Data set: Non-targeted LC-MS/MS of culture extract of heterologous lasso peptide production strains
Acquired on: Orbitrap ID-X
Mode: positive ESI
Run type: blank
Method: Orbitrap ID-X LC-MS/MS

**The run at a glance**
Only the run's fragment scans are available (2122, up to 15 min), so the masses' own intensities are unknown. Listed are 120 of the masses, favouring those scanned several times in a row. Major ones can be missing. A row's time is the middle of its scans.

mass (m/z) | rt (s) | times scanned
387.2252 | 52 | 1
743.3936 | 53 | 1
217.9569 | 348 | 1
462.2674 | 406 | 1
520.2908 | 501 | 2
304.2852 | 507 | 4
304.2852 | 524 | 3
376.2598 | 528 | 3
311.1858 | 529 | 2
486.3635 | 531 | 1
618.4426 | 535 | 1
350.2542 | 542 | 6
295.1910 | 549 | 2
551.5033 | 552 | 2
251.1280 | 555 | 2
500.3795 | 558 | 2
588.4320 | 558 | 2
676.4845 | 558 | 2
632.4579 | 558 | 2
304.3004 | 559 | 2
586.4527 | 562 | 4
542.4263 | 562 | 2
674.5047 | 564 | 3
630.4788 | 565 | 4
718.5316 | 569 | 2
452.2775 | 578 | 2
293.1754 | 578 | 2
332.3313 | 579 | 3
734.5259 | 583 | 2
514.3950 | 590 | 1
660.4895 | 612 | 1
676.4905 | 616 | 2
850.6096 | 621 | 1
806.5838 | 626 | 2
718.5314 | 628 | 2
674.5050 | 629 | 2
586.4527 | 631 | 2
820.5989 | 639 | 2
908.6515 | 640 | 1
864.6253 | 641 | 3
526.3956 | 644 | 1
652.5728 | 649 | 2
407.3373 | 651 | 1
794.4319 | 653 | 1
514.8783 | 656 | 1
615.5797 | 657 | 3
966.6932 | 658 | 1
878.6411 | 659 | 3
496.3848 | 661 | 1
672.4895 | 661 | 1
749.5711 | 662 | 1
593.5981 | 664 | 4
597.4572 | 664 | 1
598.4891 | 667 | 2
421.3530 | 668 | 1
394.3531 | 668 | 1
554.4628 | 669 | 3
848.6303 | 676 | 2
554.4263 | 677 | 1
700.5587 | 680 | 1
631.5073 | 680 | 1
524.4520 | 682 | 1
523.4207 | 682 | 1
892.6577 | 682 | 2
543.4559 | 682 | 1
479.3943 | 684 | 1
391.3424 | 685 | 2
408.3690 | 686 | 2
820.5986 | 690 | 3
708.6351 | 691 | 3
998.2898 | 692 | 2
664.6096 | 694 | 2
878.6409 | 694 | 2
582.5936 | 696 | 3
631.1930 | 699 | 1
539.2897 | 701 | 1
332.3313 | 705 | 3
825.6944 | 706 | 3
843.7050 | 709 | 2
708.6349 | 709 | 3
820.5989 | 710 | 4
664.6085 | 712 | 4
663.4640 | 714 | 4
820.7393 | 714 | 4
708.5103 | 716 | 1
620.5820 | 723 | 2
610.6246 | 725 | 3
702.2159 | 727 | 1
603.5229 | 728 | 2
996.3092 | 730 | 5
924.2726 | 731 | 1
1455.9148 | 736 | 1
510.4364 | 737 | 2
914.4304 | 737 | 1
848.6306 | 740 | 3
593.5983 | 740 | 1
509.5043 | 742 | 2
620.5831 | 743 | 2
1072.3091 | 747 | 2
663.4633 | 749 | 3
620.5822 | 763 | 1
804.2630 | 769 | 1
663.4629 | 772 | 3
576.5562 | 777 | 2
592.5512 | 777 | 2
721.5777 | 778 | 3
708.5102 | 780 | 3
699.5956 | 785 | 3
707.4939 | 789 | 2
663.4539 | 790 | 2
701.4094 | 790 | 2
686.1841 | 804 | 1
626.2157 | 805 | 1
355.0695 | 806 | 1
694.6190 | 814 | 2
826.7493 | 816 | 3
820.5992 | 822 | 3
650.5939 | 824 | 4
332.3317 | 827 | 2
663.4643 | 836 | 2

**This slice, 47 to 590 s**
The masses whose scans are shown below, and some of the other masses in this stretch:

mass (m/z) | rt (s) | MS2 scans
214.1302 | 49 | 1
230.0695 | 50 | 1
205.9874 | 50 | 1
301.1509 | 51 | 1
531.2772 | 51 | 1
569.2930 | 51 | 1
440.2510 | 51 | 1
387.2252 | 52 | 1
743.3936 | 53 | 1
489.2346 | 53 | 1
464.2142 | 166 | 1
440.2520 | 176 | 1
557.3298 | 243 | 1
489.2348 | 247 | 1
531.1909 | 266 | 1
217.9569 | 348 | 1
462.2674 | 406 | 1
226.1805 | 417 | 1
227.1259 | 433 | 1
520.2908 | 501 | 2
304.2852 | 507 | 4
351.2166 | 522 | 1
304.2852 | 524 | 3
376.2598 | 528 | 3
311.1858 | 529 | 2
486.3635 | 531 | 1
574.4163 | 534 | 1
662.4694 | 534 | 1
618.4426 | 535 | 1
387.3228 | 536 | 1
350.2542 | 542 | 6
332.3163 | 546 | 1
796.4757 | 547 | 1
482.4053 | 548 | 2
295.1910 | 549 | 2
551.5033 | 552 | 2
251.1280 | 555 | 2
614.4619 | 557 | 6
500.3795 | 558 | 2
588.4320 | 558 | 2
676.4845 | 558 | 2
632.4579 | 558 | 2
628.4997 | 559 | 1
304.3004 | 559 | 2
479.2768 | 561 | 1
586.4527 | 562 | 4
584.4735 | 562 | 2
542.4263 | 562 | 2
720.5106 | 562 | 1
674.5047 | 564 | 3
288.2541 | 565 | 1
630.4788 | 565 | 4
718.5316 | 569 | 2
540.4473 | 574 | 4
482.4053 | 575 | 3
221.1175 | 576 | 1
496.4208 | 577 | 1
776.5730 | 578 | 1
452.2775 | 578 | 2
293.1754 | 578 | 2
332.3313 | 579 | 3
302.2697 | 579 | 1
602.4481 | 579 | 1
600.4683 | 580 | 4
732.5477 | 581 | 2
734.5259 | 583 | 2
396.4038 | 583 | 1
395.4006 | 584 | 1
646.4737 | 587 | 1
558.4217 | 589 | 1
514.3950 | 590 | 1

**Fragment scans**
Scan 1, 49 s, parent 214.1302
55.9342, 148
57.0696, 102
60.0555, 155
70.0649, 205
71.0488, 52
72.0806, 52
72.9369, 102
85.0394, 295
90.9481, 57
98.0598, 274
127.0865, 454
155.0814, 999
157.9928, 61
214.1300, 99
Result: Likely formula C8H15N5O2 ([M+H]+, ion C8H16N5O2+). Confidence 0.97. Likely class: Carboxylic acids and derivatives.
Possible structures for C8H15N5O2 [M+H]+ (probability): 2-[3-[(2S)-3,6-dioxopiperazin-2-yl]propyl]guanidine, NC(N)=NCCCC1NC(=O)CNC1=O: 46%; none of these: 54%

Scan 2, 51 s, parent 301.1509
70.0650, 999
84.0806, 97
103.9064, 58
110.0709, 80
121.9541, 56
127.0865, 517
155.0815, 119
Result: Likely formula C12H20N4O5 ([M+H]+, ion C12H21N4O5+). Confidence 0.99. Likely class: Polypeptides.
Possible structures for C12H20N4O5 [M+H]+ (probability): CC(NC(=O)C1CCCN1C(=O)CN)C(=O)NCC(=O)O (in silico): 14%; none of these: 86%

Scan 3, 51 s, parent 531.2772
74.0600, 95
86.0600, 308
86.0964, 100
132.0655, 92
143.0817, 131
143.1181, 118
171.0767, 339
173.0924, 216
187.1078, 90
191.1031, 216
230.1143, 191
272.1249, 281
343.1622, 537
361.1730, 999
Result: Likely formula C22H38N6O9 ([M+H]+, ion C22H39N6O9+). Confidence 0.94. Likely class: Carboxylic acids and derivatives.

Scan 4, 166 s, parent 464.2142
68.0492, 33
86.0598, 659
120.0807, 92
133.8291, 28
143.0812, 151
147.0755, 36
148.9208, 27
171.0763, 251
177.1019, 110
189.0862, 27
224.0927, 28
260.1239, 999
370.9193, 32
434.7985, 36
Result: Likely formula C21H29N5O7 ([M+H]+, ion C21H30N5O7+). Confidence 0.99. Likely class: Carboxylic acids and derivatives.
Possible structures for C21H29N5O7 [M+H]+ (probability): CC(NC(=O)CNC(=O)C1CC(O)CN1C(=O)C(Cc1ccccc1)NC(=O)CN)C(=O)O (in silico): 22%; none of these: 78%

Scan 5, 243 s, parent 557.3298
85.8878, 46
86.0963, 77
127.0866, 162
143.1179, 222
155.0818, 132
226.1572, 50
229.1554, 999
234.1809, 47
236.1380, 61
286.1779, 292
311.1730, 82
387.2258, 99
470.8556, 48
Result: Likely formula C25H44N6O8 ([M+H]+, ion C25H45N6O8+). Confidence 0.98.

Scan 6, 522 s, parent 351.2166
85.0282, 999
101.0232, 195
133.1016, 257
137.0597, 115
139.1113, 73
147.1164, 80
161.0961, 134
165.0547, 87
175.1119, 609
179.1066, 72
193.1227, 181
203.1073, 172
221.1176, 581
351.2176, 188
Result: Ion formula probably C20H31O5+. Confidence 0.65.

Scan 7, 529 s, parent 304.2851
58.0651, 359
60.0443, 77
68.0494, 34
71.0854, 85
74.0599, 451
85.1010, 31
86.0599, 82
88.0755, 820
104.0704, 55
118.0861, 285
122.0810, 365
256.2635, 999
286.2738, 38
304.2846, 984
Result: Ion formula C17H38NO3+; adduct and structure open. Confidence 0.98. Likely class: Organonitrogen compounds.

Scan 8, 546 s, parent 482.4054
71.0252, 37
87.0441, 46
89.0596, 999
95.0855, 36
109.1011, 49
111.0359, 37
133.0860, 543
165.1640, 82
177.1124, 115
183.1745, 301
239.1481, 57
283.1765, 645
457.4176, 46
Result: Likely formula C25H52O7 ([M+NH4]+, ion C25H56NO7+). Confidence 0.90. Likely class: Organooxygen compounds.
Possible structures for C25H52O7 [M+NH4]+ (probability): CCCCCCCCCCCCCOCCOCCOCCOCCOCCOCCO: 28%; CCCCCCCCCCCC(C)OCCOCCOCCOCCOCCOCCO (in silico): 6%; none of these: 66%

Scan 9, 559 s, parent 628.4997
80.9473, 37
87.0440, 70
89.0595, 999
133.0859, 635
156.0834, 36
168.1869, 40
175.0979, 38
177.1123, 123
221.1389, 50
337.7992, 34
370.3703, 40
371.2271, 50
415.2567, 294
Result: [M+NH4]+ of C32H66O10; a weak lead is CCCCCCCCCCCCCCOCCOCCOCCOCCOCCOCCOCCOCCOCCO or something close to it. Confidence 0.65. Likely class: Organooxygen compounds.

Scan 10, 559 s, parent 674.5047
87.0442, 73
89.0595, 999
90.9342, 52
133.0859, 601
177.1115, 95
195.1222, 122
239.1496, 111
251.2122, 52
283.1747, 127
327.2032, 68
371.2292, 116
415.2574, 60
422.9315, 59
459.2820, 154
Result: Ion formula probably C33H72NO12+. Confidence 0.62.
Possible structures for C33H68O12 [M+NH4]+ (probability): CCCCCCCCCCCOCCOCCOCCOCCOCCOCCOCCOCCOCCOCCOCCO: 22%; none of these: 78%

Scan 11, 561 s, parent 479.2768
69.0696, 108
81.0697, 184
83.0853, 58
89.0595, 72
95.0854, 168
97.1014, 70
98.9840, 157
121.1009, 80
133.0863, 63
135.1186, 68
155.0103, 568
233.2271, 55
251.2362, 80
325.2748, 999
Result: Ion formula C23H44O8P+; adduct and structure open. Confidence 0.91. Likely class: Glycerophospholipids.

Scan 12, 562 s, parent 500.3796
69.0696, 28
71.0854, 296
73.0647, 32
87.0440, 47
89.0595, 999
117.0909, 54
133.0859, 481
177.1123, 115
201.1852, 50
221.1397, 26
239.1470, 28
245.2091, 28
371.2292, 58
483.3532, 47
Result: [M+NH4]+ of C24H50O9; best candidate, uncertain: CCCCCCCCOCCOCCOCCOCCOCCOCCOCCOCCO. Confidence 0.65. Likely class: Organooxygen compounds.
Possible structures for C24H50O9 [M+NH4]+ (probability): CCCCCCCCOCCOCCOCCOCCOCCOCCOCCOCCO: 65%; none of these: 35%

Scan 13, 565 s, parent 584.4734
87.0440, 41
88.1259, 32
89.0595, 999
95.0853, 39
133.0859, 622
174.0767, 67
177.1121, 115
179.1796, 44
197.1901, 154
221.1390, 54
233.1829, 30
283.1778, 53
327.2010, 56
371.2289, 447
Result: [M+NH4]+ of C30H62O9; a weak lead is CCCCCCCCCCCCCCOCCOCCOCCOCCOCCOCCOCCOCCO or something close to it. Confidence 0.58. Likely class: Organooxygen compounds.

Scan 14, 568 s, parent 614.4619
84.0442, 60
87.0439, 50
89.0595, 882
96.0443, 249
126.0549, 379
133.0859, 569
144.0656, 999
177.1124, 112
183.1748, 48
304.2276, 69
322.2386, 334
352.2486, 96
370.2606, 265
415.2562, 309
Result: Low-mass fragments fit 144.0656 C6H10NO3+, 126.0549 C6H8NO2+, 96.0443 C5H6NO+, 89.0595 C4H9O2+, 84.0442 C4H6NO+. Candidate ion formulas, none certain: C34H64NO8+ 0.44. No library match.

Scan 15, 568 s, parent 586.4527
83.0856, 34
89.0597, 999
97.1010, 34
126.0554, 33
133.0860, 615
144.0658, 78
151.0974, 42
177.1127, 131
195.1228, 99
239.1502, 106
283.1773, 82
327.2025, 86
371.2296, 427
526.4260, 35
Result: Likely formula C29H60O10 ([M+NH4]+, ion C29H64NO10+). Confidence 0.83.

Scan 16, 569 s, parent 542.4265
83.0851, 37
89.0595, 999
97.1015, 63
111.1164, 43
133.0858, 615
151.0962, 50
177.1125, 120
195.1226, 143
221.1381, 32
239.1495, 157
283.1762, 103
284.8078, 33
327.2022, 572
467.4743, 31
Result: Likely formula C27H56O9 ([M+NH4]+, ion C27H60NO9+). Confidence 0.83.
Possible structures for C27H56O9 [M+NH4]+ (probability): CCCCCCCCCCCOCCOCCOCCOCCOCCOCCOCCOCCO: 14%; none of these: 86%

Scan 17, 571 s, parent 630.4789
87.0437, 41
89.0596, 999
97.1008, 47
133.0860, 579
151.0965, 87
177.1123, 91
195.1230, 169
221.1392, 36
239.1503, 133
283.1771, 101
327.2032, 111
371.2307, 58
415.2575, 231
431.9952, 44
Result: Likely formula C31H64O11 ([M+NH4]+, ion C31H68NO11+). Confidence 0.82.
Possible structures for C31H64O11 [M+NH4]+ (probability): CCCCCCCCCCCOCCOCCOCCOCCOCCOCCOCCOCCOCCOCCO: 35%; CCCCCC(CCCCC)OCCOCCOCCOCCOCCOCCOCCOCCOCCOCCO: 7%; none of these: 58%

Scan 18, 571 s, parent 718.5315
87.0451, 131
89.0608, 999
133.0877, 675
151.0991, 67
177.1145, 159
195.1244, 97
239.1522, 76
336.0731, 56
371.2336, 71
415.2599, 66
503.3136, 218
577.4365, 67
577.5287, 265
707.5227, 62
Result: Ion formula probably C35H76NO13+.

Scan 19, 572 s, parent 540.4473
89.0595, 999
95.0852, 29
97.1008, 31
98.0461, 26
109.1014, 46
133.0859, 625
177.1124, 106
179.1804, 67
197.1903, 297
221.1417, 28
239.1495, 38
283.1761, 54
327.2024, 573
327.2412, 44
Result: [M+NH4]+ of C28H58O8; a weak lead is CCCCCCCCCCCCCCOCCOCCOCCOCCOCCOCCOCCO or something close to it. Confidence 0.58. Likely class: Organooxygen compounds.

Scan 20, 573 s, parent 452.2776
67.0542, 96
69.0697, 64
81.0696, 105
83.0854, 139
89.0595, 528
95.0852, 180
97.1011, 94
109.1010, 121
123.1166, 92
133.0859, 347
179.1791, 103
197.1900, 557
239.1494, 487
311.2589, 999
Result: [M+H]+ of LPE 16:1, C21H42NO7P (rule-based lipid annotation). Double-bond position and branching are not determined.

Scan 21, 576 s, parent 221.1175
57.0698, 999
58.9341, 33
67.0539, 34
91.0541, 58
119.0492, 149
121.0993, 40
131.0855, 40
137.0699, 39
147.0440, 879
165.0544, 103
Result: Ion formula C13H17O3+; adduct and structure open. Confidence 1.00. Likely class: Cinnamic acids and derivatives.

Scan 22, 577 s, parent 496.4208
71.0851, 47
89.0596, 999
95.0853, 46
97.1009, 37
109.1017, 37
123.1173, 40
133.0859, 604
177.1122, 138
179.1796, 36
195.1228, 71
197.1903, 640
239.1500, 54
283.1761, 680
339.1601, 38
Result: Likely formula C26H54O7 ([M+NH4]+, ion C26H58NO7+). Confidence 0.90. Likely class: Organooxygen compounds.

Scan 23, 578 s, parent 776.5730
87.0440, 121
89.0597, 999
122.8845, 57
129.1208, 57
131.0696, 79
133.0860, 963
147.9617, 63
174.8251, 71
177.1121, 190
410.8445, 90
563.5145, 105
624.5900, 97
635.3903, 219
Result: Ion formula probably C38H82NO14+. Confidence 0.59.
Possible structures for C38H78O14 [M+NH4]+ (probability): CCCCCCCCCCCCOCCOCCOCCOCCOCCOCCOCCOCCOCCOCCOCCOCCOCCO: 46%; none of these: 54%

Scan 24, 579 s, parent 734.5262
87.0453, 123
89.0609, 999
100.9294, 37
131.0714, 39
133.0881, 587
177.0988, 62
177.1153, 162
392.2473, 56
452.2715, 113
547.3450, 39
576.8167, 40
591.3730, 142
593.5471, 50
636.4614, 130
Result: Ion formula probably C35H76NO14+. This scan alone may not settle the call.

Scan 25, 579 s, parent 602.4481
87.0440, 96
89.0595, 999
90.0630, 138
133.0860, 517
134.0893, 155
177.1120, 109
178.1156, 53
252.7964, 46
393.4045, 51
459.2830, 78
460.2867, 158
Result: Likely formula C29H60O11 ([M+NH4]+, ion C29H64NO11+). Confidence 0.92. Likely class: Organooxygen compounds. This scan alone may not settle the call.
Possible structures for C29H60O11 [M+NH4]+ (probability): CCCCCCCCCOCCOCCOCCOCCOCCOCCOCCOCCOCCOCCO: 17%; CCCCCCCC(C)OCCOCCOCCOCCOCCOCCOCCOCCOCCOCCO (in silico): 3%; none of these: 80%

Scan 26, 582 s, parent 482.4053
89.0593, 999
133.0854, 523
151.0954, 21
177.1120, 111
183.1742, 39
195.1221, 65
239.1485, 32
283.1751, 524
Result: Likely formula C25H52O7 ([M+NH4]+, ion C25H56NO7+). Confidence 0.88. Likely class: Organooxygen compounds.
Possible structures for C25H52O7 [M+NH4]+ (probability): CCCCCCCCCCCCCOCCOCCOCCOCCOCCOCCO: 27%; CCCCCCCCCCCC(C)OCCOCCOCCOCCOCCOCCO (in silico): 8%; none of these: 65%

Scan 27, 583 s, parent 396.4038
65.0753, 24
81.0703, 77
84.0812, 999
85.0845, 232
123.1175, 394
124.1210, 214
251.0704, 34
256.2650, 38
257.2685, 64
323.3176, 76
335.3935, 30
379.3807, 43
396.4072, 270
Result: Low-mass fragments fit 84.0812 C5H10N+, 81.0703 C6H9+. No confident formula. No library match.

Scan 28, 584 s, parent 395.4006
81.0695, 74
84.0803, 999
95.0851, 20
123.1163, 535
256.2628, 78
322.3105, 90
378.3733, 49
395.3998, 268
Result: Likely N-(2,2,6,6-tetramethylpiperidin-4-yl)hexadecanamide, CCCCCCCCCCCCCCCC(=O)NC1CC(C)(C)NC(C)(C)C1 or a close isomer (C25H50N2O, [M+H]+). Confidence 0.70.

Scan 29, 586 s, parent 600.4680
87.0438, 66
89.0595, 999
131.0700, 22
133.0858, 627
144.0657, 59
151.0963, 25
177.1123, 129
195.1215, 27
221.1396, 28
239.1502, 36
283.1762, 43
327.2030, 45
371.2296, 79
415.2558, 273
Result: Likely Polidocanol, CCCCCCCCCCCCOCCOCCOCCOCCOCCOCCOCCOCCOCCO or a close isomer (C30H62O10, [M+NH4]+). Confidence 0.85. Likely class: Organooxygen compounds.

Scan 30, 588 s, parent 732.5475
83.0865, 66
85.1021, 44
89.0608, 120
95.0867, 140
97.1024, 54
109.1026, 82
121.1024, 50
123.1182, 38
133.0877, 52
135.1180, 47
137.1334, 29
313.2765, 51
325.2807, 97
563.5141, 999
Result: Ion formula probably C36H78NO13+. This scan alone may not settle the call.

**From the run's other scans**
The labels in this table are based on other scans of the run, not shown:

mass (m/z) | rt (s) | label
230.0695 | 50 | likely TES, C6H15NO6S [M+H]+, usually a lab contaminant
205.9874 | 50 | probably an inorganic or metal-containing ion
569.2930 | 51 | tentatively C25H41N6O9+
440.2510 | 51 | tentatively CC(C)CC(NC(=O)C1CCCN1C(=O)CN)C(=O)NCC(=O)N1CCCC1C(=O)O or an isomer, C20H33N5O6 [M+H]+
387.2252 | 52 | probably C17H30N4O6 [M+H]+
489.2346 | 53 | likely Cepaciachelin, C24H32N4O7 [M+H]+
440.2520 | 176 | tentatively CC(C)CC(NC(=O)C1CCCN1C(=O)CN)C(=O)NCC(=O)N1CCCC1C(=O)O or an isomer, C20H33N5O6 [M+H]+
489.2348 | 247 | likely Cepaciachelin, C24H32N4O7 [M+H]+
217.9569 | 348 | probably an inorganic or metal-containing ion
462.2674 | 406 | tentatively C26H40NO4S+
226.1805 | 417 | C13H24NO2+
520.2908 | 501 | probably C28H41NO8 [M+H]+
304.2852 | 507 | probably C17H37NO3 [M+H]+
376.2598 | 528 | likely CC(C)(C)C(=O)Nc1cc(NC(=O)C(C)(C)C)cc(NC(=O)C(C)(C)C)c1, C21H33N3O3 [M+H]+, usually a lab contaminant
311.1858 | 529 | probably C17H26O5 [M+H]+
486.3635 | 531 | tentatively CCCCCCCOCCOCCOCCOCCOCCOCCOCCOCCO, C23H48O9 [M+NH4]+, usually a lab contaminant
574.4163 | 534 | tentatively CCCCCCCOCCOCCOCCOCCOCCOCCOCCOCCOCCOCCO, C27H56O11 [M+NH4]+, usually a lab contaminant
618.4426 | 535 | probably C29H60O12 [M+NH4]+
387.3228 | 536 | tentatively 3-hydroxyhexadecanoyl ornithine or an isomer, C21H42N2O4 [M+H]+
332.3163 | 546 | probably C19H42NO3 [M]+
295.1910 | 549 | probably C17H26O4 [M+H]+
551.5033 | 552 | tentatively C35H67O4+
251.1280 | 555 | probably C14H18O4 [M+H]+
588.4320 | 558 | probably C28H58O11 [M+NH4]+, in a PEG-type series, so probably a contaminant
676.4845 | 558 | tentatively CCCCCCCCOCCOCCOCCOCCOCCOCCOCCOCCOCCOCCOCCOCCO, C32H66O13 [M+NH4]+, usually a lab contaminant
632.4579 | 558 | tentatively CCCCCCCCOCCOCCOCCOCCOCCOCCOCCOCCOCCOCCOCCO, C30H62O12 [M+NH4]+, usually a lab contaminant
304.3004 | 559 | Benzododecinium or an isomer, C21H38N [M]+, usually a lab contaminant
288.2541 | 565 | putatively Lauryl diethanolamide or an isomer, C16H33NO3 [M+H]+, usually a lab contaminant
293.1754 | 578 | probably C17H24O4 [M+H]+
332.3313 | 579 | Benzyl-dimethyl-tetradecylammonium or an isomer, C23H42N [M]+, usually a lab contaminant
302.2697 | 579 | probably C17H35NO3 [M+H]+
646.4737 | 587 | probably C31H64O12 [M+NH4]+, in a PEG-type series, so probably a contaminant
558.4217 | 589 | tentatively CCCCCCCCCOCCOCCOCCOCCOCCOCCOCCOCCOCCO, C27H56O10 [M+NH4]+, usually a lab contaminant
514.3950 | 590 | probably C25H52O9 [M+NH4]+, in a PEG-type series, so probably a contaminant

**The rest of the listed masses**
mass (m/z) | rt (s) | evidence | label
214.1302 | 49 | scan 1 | probably C8H15N5O2 [M+H]+
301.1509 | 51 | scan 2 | probably C12H20N4O5 [M+H]+
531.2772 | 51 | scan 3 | probably C22H38N6O9 [M+H]+
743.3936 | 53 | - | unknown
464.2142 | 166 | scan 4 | probably C21H29N5O7 [M+H]+
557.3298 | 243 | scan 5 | probably C25H44N6O8 [M+H]+
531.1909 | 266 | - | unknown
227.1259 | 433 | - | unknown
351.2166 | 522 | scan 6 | tentatively C20H31O5+
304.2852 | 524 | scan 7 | C17H38NO3+
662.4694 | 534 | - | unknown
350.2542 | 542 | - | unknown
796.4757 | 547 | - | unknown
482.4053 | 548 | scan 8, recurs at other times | probably C25H52O7 [M+NH4]+ (perhaps background, or a peak's tail)
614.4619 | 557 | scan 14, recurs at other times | unknown (perhaps background, or a peak's tail)
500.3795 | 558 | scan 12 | tentatively CCCCCCCCOCCOCCOCCOCCOCCOCCOCCOCCO, C24H50O9 [M+NH4]+, usually a lab contaminant
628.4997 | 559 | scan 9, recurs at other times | tentatively CCCCCCCCCCCCCCOCCOCCOCCOCCOCCOCCOCCOCCOCCO or an isomer, C32H66O10 [M+NH4]+, usually a lab contaminant (perhaps background, or a peak's tail)
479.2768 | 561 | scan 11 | C23H44O8P+
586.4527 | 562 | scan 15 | probably C29H60O10 [M+NH4]+, in a PEG-type series, so probably a contaminant
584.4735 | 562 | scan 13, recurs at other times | tentatively CCCCCCCCCCCCCCOCCOCCOCCOCCOCCOCCOCCOCCO or an isomer, C30H62O9 [M+NH4]+, usually a lab contaminant (perhaps background, or a peak's tail)
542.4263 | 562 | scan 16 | probably C27H56O9 [M+NH4]+, in a PEG-type series, so probably a contaminant
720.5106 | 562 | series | probably a PEG-type polymer or detergent, in a series 44.026 Da apart in neutral mass
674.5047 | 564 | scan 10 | tentatively C33H72NO12+, in a PEG-type series, so probably a contaminant
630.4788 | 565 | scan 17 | probably C31H64O11 [M+NH4]+, in a PEG-type series, so probably a contaminant
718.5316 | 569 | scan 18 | tentatively C35H76NO13+, in a PEG-type series, so probably a contaminant
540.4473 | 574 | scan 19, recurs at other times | tentatively CCCCCCCCCCCCCCOCCOCCOCCOCCOCCOCCOCCO or an isomer, C28H58O8 [M+NH4]+, usually a lab contaminant (perhaps background, or a peak's tail)
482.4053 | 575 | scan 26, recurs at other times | probably C25H52O7 [M+NH4]+ (perhaps background, or a peak's tail)
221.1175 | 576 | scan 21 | C13H17O3+
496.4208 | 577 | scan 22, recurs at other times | probably C26H54O7 [M+NH4]+ (perhaps background, or a peak's tail)
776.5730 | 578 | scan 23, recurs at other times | tentatively C38H82NO14+ (perhaps background, or a peak's tail)
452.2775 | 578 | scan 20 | LPE 16:1, C21H42NO7P [M+H]+
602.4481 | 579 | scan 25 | probably C29H60O11 [M+NH4]+, in a PEG-type series, so probably a contaminant
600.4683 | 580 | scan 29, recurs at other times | likely Polidocanol or an isomer, C30H62O10 [M+NH4]+, usually a lab contaminant (perhaps background, or a peak's tail)
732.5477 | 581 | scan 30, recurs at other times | tentatively C36H78NO13+ (perhaps background, or a peak's tail)
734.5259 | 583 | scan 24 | tentatively C35H76NO14+
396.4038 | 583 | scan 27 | unknown
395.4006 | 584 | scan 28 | likely N-(2,2,6,6-tetramethylpiperidin-4-yl)hexadecanamide or an isomer, C25H50N2O [M+H]+, usually a lab contaminant